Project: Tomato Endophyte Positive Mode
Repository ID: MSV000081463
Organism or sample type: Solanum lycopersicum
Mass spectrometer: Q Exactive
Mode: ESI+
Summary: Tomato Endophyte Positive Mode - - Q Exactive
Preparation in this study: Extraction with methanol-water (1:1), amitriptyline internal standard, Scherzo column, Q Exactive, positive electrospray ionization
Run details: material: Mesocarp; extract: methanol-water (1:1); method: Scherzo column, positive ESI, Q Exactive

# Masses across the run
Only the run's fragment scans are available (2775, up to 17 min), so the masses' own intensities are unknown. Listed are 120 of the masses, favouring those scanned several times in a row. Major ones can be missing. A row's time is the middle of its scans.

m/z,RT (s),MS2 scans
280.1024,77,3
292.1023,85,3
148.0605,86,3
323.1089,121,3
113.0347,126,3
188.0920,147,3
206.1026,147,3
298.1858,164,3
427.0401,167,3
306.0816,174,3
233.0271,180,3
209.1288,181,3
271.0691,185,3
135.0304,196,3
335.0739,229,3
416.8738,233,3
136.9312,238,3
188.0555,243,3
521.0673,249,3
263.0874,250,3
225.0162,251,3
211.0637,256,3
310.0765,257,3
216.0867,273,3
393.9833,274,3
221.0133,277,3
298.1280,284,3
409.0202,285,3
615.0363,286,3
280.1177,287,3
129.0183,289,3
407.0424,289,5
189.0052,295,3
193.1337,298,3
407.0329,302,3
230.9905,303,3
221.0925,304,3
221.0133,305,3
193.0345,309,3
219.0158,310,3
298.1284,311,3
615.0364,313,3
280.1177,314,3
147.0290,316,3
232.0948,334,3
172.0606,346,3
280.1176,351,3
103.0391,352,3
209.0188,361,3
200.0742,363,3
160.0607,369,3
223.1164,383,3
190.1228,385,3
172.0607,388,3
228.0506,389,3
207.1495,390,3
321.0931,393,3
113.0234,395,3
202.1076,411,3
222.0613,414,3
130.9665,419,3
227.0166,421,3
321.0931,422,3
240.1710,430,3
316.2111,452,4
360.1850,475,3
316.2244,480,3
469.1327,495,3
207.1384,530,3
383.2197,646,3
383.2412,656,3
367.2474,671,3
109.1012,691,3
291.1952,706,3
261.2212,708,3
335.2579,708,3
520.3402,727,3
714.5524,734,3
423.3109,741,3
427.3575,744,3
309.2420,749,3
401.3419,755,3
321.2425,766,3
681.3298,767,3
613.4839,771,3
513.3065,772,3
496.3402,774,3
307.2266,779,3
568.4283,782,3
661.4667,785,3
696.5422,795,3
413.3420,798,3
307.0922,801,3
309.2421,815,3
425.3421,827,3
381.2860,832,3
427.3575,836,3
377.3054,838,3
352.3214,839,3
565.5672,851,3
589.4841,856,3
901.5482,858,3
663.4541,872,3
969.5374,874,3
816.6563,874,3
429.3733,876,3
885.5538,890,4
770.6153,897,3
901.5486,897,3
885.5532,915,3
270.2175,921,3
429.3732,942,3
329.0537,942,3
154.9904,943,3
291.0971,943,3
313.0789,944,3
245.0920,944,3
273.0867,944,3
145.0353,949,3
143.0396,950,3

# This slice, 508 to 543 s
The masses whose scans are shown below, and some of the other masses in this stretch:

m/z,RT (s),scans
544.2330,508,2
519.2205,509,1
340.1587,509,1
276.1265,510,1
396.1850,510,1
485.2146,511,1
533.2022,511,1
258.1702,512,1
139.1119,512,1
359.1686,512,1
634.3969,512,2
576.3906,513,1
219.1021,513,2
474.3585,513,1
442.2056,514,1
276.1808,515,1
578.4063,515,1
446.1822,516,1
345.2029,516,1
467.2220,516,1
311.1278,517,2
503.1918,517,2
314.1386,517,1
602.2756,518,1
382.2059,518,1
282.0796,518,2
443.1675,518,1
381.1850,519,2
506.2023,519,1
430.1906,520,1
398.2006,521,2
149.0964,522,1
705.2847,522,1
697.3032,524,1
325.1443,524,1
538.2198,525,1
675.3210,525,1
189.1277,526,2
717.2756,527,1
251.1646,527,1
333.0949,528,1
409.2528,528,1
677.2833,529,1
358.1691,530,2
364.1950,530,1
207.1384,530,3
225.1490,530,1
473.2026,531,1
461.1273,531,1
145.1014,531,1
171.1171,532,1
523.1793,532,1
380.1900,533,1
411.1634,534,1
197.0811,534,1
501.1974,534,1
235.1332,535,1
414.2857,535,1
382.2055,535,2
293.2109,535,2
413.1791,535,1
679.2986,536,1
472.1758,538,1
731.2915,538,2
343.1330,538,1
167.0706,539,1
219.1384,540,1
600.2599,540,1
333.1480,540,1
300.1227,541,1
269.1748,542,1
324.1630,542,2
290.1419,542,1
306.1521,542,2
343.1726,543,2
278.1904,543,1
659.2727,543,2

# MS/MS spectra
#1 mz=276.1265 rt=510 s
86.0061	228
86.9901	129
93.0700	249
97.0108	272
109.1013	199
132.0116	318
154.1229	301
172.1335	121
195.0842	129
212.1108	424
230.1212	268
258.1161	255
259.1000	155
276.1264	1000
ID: [M+H]+ of C12H21NO4S; best candidate, uncertain: 2-(7-carboxyheptyl)-1,3-thiazolidine-4-carboxylic acid, O=C(O)CCCCCCCC1NC(C(=O)O)CS1. Likely class: Carboxylic acids and derivatives.
Fragment ions:
276.1264 precursor
259.1000 C12H19O4S+ (NH3 lost)
258.1161 C12H20NO3S+ (H2O lost)
230.1212 C11H20NO2S+ (CH2O2 lost)
212.1108 C11H18NOS+ (CH2O2 + H2O lost)
195.0842 C11H15OS+
172.1335 C9H18NO2+
154.1229 C9H16NO+
132.0116 C4H6NO2S+
109.1013 C8H13+
97.0108 C5H5S+
93.0700 C7H9+
86.9901 C3H3OS+
86.0061 C3H4NS+
Candidates for C12H21NO4S [M+H]+, with the chance of each:
2-(7-carboxyheptyl)-1,3-thiazolidine-4-carboxylic acid, O=C(O)CCCCCCCC1NC(C(=O)O)CS1 (68%)
not listed (32%)

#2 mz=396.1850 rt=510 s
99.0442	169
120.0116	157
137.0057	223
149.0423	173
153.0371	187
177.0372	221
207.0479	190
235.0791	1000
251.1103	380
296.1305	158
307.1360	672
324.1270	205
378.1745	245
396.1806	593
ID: Precursor loses H2O to 378.1745. Candidate ion formulas, none certain: C20H30NO5S+ 0.86. If right, neutral C20H29NO5S, [M+H]+. Assuming C20H30NO5S+: assigned product ions: 378.1745 C20H28NO4S+, 324.1270 C16H22NO4S+, 307.1360 C17H23O3S+, 296.1305 C15H22NO3S+, 251.1103 C14H19O2S+, 235.0791 C13H15O2S+, 207.0479 C11H11O2S+, 177.0372 C10H9OS+, 153.0371 C8H9OS+, 149.0423 C9H9S+, 137.0057 C7H5OS+, 120.0116 C3H6NO2S+, 99.0442 C5H7O2+. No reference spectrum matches.

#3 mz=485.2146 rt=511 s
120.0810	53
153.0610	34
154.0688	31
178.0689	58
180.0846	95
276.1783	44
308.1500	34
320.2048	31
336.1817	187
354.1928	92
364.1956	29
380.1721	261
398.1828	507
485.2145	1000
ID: Small ions: 120.0810 C8H10N+. Candidate ion formulas, none certain: C23H37N2O5S2+ 0.11. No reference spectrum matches.

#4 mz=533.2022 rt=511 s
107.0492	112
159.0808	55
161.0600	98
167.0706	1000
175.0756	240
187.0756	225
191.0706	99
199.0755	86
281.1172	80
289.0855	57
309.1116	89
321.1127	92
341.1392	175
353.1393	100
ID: Tentatively COc1cc(C2Oc3c(OC)cc(C=CCO)cc3C2COC2OC(CO)C(O)C(O)C2O)cc(OC)c1O or a related isomer (C27H34O12, [M+H-H2O]+). Likely class: 2-arylbenzofuran flavonoids.
Fragment ions:
353.1393 C21H21O5+
341.1392 C20H21O5+
321.1127 C20H17O4+
309.1116 C19H17O4+
289.0855 C19H13O3+
281.1172 C18H17O3+
199.0755 C13H11O2+
191.0706 C11H11O3+
187.0756 C12H11O2+
175.0756 C11H11O2+
167.0706 C9H11O3+
161.0600 C10H9O2+
159.0808 C11H11O+
107.0492 C7H7O+

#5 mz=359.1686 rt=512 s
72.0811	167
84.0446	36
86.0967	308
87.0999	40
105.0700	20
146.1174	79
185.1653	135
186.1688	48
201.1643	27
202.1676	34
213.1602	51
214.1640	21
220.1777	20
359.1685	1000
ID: Small ions: 105.0700 C8H9+, 86.0967 C5H12N+, 84.0446 C4H6NO+, 72.0811 C4H10N+. Formula: undetermined. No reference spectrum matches.

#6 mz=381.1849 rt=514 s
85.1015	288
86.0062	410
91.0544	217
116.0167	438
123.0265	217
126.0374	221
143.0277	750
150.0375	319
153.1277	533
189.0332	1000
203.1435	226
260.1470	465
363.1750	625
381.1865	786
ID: Precursor loses H2O to 363.1750. Candidate ion formulas, none certain: C19H29N2O4S+ 0.74. If right, neutral C19H28N2O4S, [M+H]+. Assuming C19H29N2O4S+: fragment formulas: 363.1750 C19H27N2O3S+, 260.1470 C16H22NS+, 203.1435 C14H19O+, 153.1277 C10H17O+, 150.0375 C8H8NS+, 143.0277 C5H7N2OS+, 126.0374 C6H8NS+, 123.0265 C7H7S+, 116.0167 C4H6NOS+, 91.0544 C7H7+, 86.0062 C3H4NS+, 85.1015 C6H13+. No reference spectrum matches.

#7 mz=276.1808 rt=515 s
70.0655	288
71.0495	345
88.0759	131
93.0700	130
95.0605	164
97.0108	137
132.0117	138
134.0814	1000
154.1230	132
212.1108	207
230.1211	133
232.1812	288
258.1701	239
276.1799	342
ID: Ion C13H26NO5+, likely [M+H]+ of C13H25NO5; structure open. Likely class: Carboxylic acids and derivatives.
Fragment ions:
276.1799 precursor
258.1701 C13H24NO4+ (H2O lost)
154.1230 C9H16NO+
134.0814 C5H12NO3+
93.0700 C7H9+
88.0759 C4H10NO+
71.0495 C4H7O+
70.0655 C4H8N+

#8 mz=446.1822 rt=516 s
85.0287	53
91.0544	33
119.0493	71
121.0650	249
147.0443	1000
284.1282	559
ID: Tentatively O=C(C=Cc1ccc(OC2OC(CO)C(O)C(O)C2O)cc1)NCCc1ccc(O)cc1 or a related isomer (C23H27NO8, [M+H]+). Likely class: Organooxygen compounds.
Fragment ions:
284.1282 C17H18NO3+
147.0443 C9H7O2+
121.0650 C8H9O+
119.0493 C8H7O+
85.0287 C4H5O2+

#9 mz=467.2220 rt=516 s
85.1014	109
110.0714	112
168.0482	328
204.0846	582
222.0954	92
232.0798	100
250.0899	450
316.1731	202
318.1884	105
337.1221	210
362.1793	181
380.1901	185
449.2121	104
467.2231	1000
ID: Precursor loses H2O to 449.2121. Candidate ion formulas, none certain: C23H35N2O6S+ 0.61. If right, neutral C23H34N2O6S, [M+H]+. Assuming C23H35N2O6S+: fragments: 449.2121 C23H33N2O5S+, 380.1901 C20H30NO4S+, 362.1793 C20H28NO3S+, 337.1221 C16H21N2O4S+, 318.1884 C19H28NOS+, 316.1731 C19H26NOS+, 250.0899 C13H16NO2S+, 232.0798 C13H14NOS+, 222.0954 C12H16NOS+, 204.0846 C12H14NS+, 168.0482 C8H10NOS+, 85.1014 C6H13+. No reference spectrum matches.

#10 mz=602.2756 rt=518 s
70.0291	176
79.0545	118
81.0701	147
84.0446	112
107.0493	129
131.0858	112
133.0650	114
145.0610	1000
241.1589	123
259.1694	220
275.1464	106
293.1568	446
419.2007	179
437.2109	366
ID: Small ions: 145.0610 C5H9N2O3+, 131.0858 C10H11+, 107.0493 C7H7O+, 84.0446 C4H6NO+, 81.0701 C6H9+, 79.0545 C6H7+, 70.0291 C3H4NO+. Formula: undetermined. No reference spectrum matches.

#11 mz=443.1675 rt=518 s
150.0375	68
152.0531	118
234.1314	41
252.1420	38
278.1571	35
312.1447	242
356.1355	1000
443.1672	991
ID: Candidate ion formulas, none certain: C20H31N2O5S2+ 0.31. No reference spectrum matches.

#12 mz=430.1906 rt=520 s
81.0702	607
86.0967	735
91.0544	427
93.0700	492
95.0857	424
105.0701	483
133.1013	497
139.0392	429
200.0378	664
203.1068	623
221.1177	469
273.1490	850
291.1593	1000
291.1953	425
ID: Candidate ion formulas, none certain: C20H32NO7S+ 0.67. Assuming C20H32NO7S+: peaks explained: 291.1953 C18H27O3+, 291.1593 C17H23O4+, 273.1490 C17H21O3+, 221.1177 C13H17O3+, 203.1068 C13H15O2+, 200.0378 C8H10NO3S+, 139.0392 C7H7O3+, 133.1013 C10H13+, 105.0701 C8H9+, 95.0857 C7H11+, 93.0700 C7H9+, 91.0544 C7H7+, 81.0702 C6H9+. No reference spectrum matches.

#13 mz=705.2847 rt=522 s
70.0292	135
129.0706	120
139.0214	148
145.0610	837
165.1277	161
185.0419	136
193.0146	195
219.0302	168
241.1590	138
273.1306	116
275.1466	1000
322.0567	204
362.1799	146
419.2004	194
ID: Small ions: 165.1277 C11H17O+, 145.0610 C5H9N2O3+, 129.0706 C10H9+, 70.0292 C3H4NO+. Formula: undetermined. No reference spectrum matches.

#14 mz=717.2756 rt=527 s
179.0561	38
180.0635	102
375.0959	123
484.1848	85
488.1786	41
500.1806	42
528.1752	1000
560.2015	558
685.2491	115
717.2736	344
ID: Ion C35H42N4NaO11+, likely [M+Na]+ of C35H42N4O11; structure open. Likely class: Tetrapyrroles and derivatives. Another ion of the same compound would help confirm this.
Fragment ions:
717.2736 precursor
685.2491 C34H38N4NaO10+ (CH4O lost)
488.1786 C25H27N3NaO6+
484.1848 C26H27N3NaO5+
180.0635 C7H11NNaO3+

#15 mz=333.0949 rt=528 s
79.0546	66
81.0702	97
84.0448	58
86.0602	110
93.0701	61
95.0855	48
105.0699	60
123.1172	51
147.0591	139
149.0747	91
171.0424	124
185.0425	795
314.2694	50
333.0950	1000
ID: Precursor loses C6H10O5 to 171.0424. Small ions: 123.1172 C9H15+, 105.0699 C8H9+, 95.0855 C7H11+, 93.0701 C7H9+, 86.0602 C4H8NO+, 84.0448 C4H6NO+, 81.0702 C6H9+, 79.0546 C6H7+. Formula: undetermined. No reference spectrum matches.

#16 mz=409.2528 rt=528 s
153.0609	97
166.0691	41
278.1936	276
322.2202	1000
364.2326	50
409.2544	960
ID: Candidate ion formulas, none certain: C22H37N2O3S+ 0.33. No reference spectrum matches.

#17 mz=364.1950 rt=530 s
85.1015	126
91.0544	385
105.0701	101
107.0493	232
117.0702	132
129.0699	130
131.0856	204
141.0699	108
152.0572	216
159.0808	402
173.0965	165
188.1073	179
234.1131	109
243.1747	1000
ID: Candidate ion formulas, none certain: C20H30NO3S+ 0.81. If right, neutral C20H29NO3S, [M+H]+. Assuming C20H30NO3S+: assigned ions: 243.1747 C17H23O+, 234.1131 C13H16NO3+, 188.1073 C12H14NO+, 173.0965 C12H13O+, 159.0808 C11H11O+, 141.0699 C11H9+, 131.0856 C10H11+, 129.0699 C10H9+, 117.0702 C9H9+, 107.0493 C7H7O+, 105.0701 C8H9+, 91.0544 C7H7+, 85.1015 C6H13+. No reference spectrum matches.

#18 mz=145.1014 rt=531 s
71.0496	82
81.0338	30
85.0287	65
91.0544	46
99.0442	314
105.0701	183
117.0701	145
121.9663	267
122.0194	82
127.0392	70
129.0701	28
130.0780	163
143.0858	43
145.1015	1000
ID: Best ion formula, uncertain: C11H13+.

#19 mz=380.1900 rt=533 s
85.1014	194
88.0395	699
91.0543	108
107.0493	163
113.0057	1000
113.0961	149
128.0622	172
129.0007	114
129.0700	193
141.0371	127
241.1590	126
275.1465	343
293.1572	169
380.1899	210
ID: Best ion formula, uncertain: C20H30NO4S+.
Fragment ions:
380.1899 precursor
293.1572 C17H25O2S+ (C3H5NO2 lost)
275.1465 C17H23OS+
241.1590 C17H21O+
141.0371 C7H9OS+
129.0700 C10H9+
129.0007 C5H5O2S+
128.0622 C10H8+•
113.0961 C7H13O+
113.0057 C5H5OS+
107.0493 C7H7O+
91.0543 C7H7+
88.0395 C3H6NO2+
85.1014 C6H13+

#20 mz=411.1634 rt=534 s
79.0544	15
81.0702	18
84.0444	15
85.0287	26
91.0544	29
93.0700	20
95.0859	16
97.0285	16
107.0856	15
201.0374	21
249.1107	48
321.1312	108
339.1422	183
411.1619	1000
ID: Precursor loses C6H10O5 to 249.1107. Small ions: 107.0856 C8H11+, 95.0859 C7H11+, 93.0700 C7H9+, 91.0544 C7H7+, 85.0287 C4H5O2+, 84.0444 C4H6NO+, 81.0702 C6H9+, 79.0544 C6H7+. Candidate ion formulas, none certain: C18H28NaO9+ 0.10. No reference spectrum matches.

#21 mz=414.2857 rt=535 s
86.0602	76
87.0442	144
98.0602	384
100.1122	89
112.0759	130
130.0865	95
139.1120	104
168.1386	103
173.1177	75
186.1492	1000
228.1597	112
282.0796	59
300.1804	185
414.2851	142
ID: Best ion formula, uncertain: C22H40NO6+.
Fragment ions:
414.2851 precursor
300.1804 C15H26NO5+
228.1597 C12H22NO3+
186.1492 C10H20NO2+
173.1177 C9H17O3+
168.1386 C10H18NO+
139.1120 C9H15O+
130.0865 C6H12NO2+
112.0759 C6H10NO+
100.1122 C6H14N+
98.0602 C5H8NO+
87.0442 C4H7O2+
86.0602 C4H8NO+

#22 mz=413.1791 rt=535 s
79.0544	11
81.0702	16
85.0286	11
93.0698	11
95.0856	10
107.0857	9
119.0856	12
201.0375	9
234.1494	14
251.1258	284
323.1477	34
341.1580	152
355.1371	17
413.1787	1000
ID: Best ion formula, uncertain: C20H29O9+. This scan alone may not settle the call.

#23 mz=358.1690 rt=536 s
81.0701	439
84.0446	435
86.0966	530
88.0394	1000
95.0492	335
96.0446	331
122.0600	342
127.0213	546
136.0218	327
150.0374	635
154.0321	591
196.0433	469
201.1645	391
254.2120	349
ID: Best ion formula, uncertain: C17H28NO5S+.
Fragment ions:
254.2120 C15H28NO2+
201.1645 C15H21+
196.0433 C9H10NO2S+
154.0321 C7H8NOS+
150.0374 C8H8NS+
136.0218 C7H6NS+
127.0213 C6H7OS+
122.0600 C7H8NO+
96.0446 C5H6NO+
95.0492 C6H7O+
88.0394 C3H6NO2+
86.0966 C5H12N+
84.0446 C4H6NO+
81.0701 C6H9+

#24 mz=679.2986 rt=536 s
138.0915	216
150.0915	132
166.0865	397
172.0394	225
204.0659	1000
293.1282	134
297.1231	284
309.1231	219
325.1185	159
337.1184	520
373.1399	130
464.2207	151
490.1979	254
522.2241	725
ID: [M+H]+ of C35H42N4O10; best candidate, uncertain: Hv-NCC-1, COC(=O)C1C(=O)c2c([nH]c(Cc3[nH]c(C=O)c(C)c3CCO)c2C)C1c1[nH]c(CC2NC(=O)C(C(O)CO)=C2C)c(C)c1CCC(=O)O. Likely class: Tetrapyrroles and derivatives.
Fragment ions:
522.2241 C28H32N3O7+
490.1979 C27H28N3O6+
373.1399 C19H21N2O6+
337.1184 C19H17N2O4+
325.1185 C18H17N2O4+
309.1231 C18H17N2O3+
297.1231 C17H17N2O3+
293.1282 C18H17N2O2+
204.0659 C11H10NO3+
172.0394 C10H6NO2+
166.0865 C9H12NO2+
150.0915 C9H12NO+
138.0915 C8H12NO+
Candidates for C35H42N4O10 [M+H]+, with the chance of each:
Hv-NCC-1, COC(=O)C1C(=O)c2c([nH]c(Cc3[nH]c(C=O)c(C)c3CCO)c2C)C1c1[nH]c(CC2NC(=O)C(C(O)CO)=C2C)c(C)c1CCC(=O)O (57%)
not listed (43%)

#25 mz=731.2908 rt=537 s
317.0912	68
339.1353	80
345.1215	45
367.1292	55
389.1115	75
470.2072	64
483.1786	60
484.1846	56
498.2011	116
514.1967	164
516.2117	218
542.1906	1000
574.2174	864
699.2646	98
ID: Candidate ion formulas, none certain: C29H51N2O17S+ 0.49; C31H48N4O14P+ 0.49. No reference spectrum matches.

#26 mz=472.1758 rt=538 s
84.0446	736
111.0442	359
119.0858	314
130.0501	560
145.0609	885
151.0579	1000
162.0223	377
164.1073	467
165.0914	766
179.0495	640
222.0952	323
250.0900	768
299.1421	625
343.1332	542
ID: Precursor loses C5H7NO3 to 343.1332. Small ions: 164.1073 C10H14NO+, 145.0609 C5H9N2O3+, 130.0501 C5H8NO3+, 119.0858 C9H11+, 111.0442 C6H7O2+, 84.0446 C4H6NO+. Candidate ion formulas, none certain: C20H30N3O8S+ 0.22. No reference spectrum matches.

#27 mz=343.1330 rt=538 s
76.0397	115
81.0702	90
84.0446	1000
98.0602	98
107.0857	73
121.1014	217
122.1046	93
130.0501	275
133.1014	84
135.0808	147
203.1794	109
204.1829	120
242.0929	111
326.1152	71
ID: Small ions: 135.0808 C9H11O+, 133.1014 C10H13+, 130.0501 C5H8NO3+, 121.1014 C9H13+, 107.0857 C8H11+, 98.0602 C5H8NO+, 84.0446 C4H6NO+, 81.0702 C6H9+, 76.0397 C2H6NO2+. Candidate ion formulas, none certain: C15H23N2O5S+ 0.12. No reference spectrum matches.

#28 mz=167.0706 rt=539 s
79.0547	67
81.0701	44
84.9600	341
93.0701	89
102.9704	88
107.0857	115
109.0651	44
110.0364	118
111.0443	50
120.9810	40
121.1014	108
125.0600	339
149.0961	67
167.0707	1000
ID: Ion C9H11O3+, likely [M+H]+ of C9H10O3; structure open.
Fragment ions:
167.0707 precursor
125.0600 C7H9O2+ (C2H2O lost)
111.0443 C6H7O2+ (C3H4O lost)
110.0364 C6H6O2+•
109.0651 C7H9O+ (C2H2O2 lost)
93.0701 C7H9+ (C2H2O3 lost)
81.0701 C6H9+ (C3H2O3 lost)
79.0547 C6H7+ (C3H4O3 lost)

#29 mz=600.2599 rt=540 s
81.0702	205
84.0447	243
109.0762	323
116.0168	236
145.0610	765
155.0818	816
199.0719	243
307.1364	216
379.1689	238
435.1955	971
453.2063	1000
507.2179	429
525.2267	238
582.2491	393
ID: Precursor loses H2O to 582.2491, C2H5NO2 to 525.2267. Small ions: 155.0818 C7H11N2O2+, 145.0610 C5H9N2O3+, 109.0762 C6H9N2+, 84.0447 C4H6NO+, 81.0702 C6H9+. Formula: undetermined. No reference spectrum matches.

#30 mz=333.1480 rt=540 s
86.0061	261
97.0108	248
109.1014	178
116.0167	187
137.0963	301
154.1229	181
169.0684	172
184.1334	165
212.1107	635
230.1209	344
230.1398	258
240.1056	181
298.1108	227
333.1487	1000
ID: Ion C14H25N2O5S+, likely [M+H]+ of C14H24N2O5S; structure open. Likely class: Carboxylic acids and derivatives.
Fragment ions:
333.1487 precursor
298.1108 C14H20NO4S+ (H2O + NH3 lost)
240.1056 C12H18NO2S+ (C2H7NO3 lost)
230.1398 C11H20NO4+
230.1209 C11H20NO2S+
212.1107 C11H18NOS+
184.1334 C10H18NO2+
169.0684 C9H13OS+
154.1229 C9H16NO+
137.0963 C9H13O+
116.0167 C4H6NOS+
109.1014 C8H13+
97.0108 C5H5S+
86.0061 C3H4NS+
Candidates for C14H24N2O5S [M+H]+, with the chance of each:
O=C(O)CCCCCCCC1NC(C(=O)NCC(=O)O)CS1 (in silico) (17%)
not listed (83%)

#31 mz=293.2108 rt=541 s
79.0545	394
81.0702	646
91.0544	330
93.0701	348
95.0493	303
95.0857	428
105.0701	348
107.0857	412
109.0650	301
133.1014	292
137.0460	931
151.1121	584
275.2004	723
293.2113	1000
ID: Composition C18H29O3+; not identified further. Likely class: Fatty Acyls.
Fragment ions:
293.2113 precursor
275.2004 C18H27O2+ (H2O lost)
151.1121 C10H15O+
133.1014 C10H13+
109.0650 C7H9O+
107.0857 C8H11+
105.0701 C8H9+
95.0857 C7H11+
95.0493 C6H7O+
93.0701 C7H9+
91.0544 C7H7+
81.0702 C6H9+
79.0545 C6H7+

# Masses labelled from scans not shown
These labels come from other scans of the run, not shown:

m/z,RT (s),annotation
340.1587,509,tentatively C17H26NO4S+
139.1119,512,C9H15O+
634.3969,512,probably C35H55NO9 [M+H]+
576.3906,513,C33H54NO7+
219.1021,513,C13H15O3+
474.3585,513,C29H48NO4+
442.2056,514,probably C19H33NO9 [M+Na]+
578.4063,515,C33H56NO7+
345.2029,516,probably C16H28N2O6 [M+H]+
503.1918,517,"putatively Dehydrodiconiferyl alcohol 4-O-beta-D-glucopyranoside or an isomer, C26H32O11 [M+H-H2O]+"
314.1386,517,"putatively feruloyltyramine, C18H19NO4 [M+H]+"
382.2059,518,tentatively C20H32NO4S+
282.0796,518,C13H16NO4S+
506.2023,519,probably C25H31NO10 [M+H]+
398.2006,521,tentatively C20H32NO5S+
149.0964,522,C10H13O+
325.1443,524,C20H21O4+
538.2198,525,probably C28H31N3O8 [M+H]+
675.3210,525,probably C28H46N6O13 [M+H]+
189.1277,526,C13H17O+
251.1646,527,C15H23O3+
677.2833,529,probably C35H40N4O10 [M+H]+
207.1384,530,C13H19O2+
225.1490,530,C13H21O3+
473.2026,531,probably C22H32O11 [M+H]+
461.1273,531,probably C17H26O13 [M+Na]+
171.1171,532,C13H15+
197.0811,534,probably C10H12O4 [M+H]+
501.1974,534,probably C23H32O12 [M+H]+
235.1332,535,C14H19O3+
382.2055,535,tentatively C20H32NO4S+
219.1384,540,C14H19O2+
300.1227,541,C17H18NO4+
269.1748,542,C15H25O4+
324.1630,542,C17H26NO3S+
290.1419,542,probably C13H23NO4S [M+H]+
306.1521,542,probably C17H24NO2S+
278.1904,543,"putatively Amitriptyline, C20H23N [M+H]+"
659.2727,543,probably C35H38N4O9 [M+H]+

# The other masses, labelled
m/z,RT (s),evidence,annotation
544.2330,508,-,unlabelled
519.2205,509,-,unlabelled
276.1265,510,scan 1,"tentatively 2-(7-carboxyheptyl)-1,3-thiazolidine-4-carboxylic acid, C12H21NO4S [M+H]+"
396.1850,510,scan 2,unlabelled
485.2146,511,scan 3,unlabelled
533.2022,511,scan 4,"tentatively COc1cc(C2Oc3c(OC)cc(C=CCO)cc3C2COC2OC(CO)C(O)C(O)C2O)cc(OC)c1O or an isomer, C27H34O12 [M+H-H2O]+"
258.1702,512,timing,probably [M+H-H2O]+ of the molecule that gives 276.1808 (C13H25NO5)
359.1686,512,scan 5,unlabelled
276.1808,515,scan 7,probably C13H25NO5 [M+H]+
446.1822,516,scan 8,"tentatively O=C(C=Cc1ccc(OC2OC(CO)C(O)C(O)C2O)cc1)NCCc1ccc(O)cc1 or an isomer, C23H27NO8 [M+H]+"
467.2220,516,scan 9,unlabelled
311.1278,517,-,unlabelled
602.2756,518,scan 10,unlabelled
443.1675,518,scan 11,unlabelled
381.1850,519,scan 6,unlabelled
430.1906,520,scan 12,unlabelled
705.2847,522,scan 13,unlabelled
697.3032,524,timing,probably [M+Na]+ of the molecule that gives 675.3210 (C28H46N6O13)
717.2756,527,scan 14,probably C35H42N4O11 [M+Na]+
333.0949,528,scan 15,unlabelled
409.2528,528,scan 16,unlabelled
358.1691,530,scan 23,tentatively C17H28NO5S+
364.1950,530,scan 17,unlabelled
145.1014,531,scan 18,tentatively C11H13+
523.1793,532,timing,probably [M+Na]+ of the molecule that gives 501.1974 (C23H32O12)
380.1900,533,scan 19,tentatively C20H30NO4S+
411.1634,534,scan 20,unlabelled
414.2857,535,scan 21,tentatively C22H40NO6+
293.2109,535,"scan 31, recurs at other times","C18H29O3+ (perhaps background, or a peak's tail)"
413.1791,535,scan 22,tentatively C20H29O9+
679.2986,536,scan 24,"tentatively Hv-NCC-1, C35H42N4O10 [M+H]+"
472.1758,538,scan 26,unlabelled
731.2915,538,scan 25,unlabelled
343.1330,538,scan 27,unlabelled
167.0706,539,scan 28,probably C9H10O3 [M+H]+
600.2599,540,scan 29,unlabelled
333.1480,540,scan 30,probably C14H24N2O5S [M+H]+
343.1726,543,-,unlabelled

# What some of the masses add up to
- At 515 s, 2 masses probably come from one molecule, C13H25NO5: 276.1808 [M+H]+ and 258.1702 [M+H-H2O]+.
- At 525 s, 2 masses probably come from one molecule, C28H46N6O13: 675.3210 [M+H]+ and 697.3032 [M+Na]+.
- At 534 s, 2 masses probably come from one molecule, C23H32O12: 501.1974 [M+H]+ and 523.1793 [M+Na]+.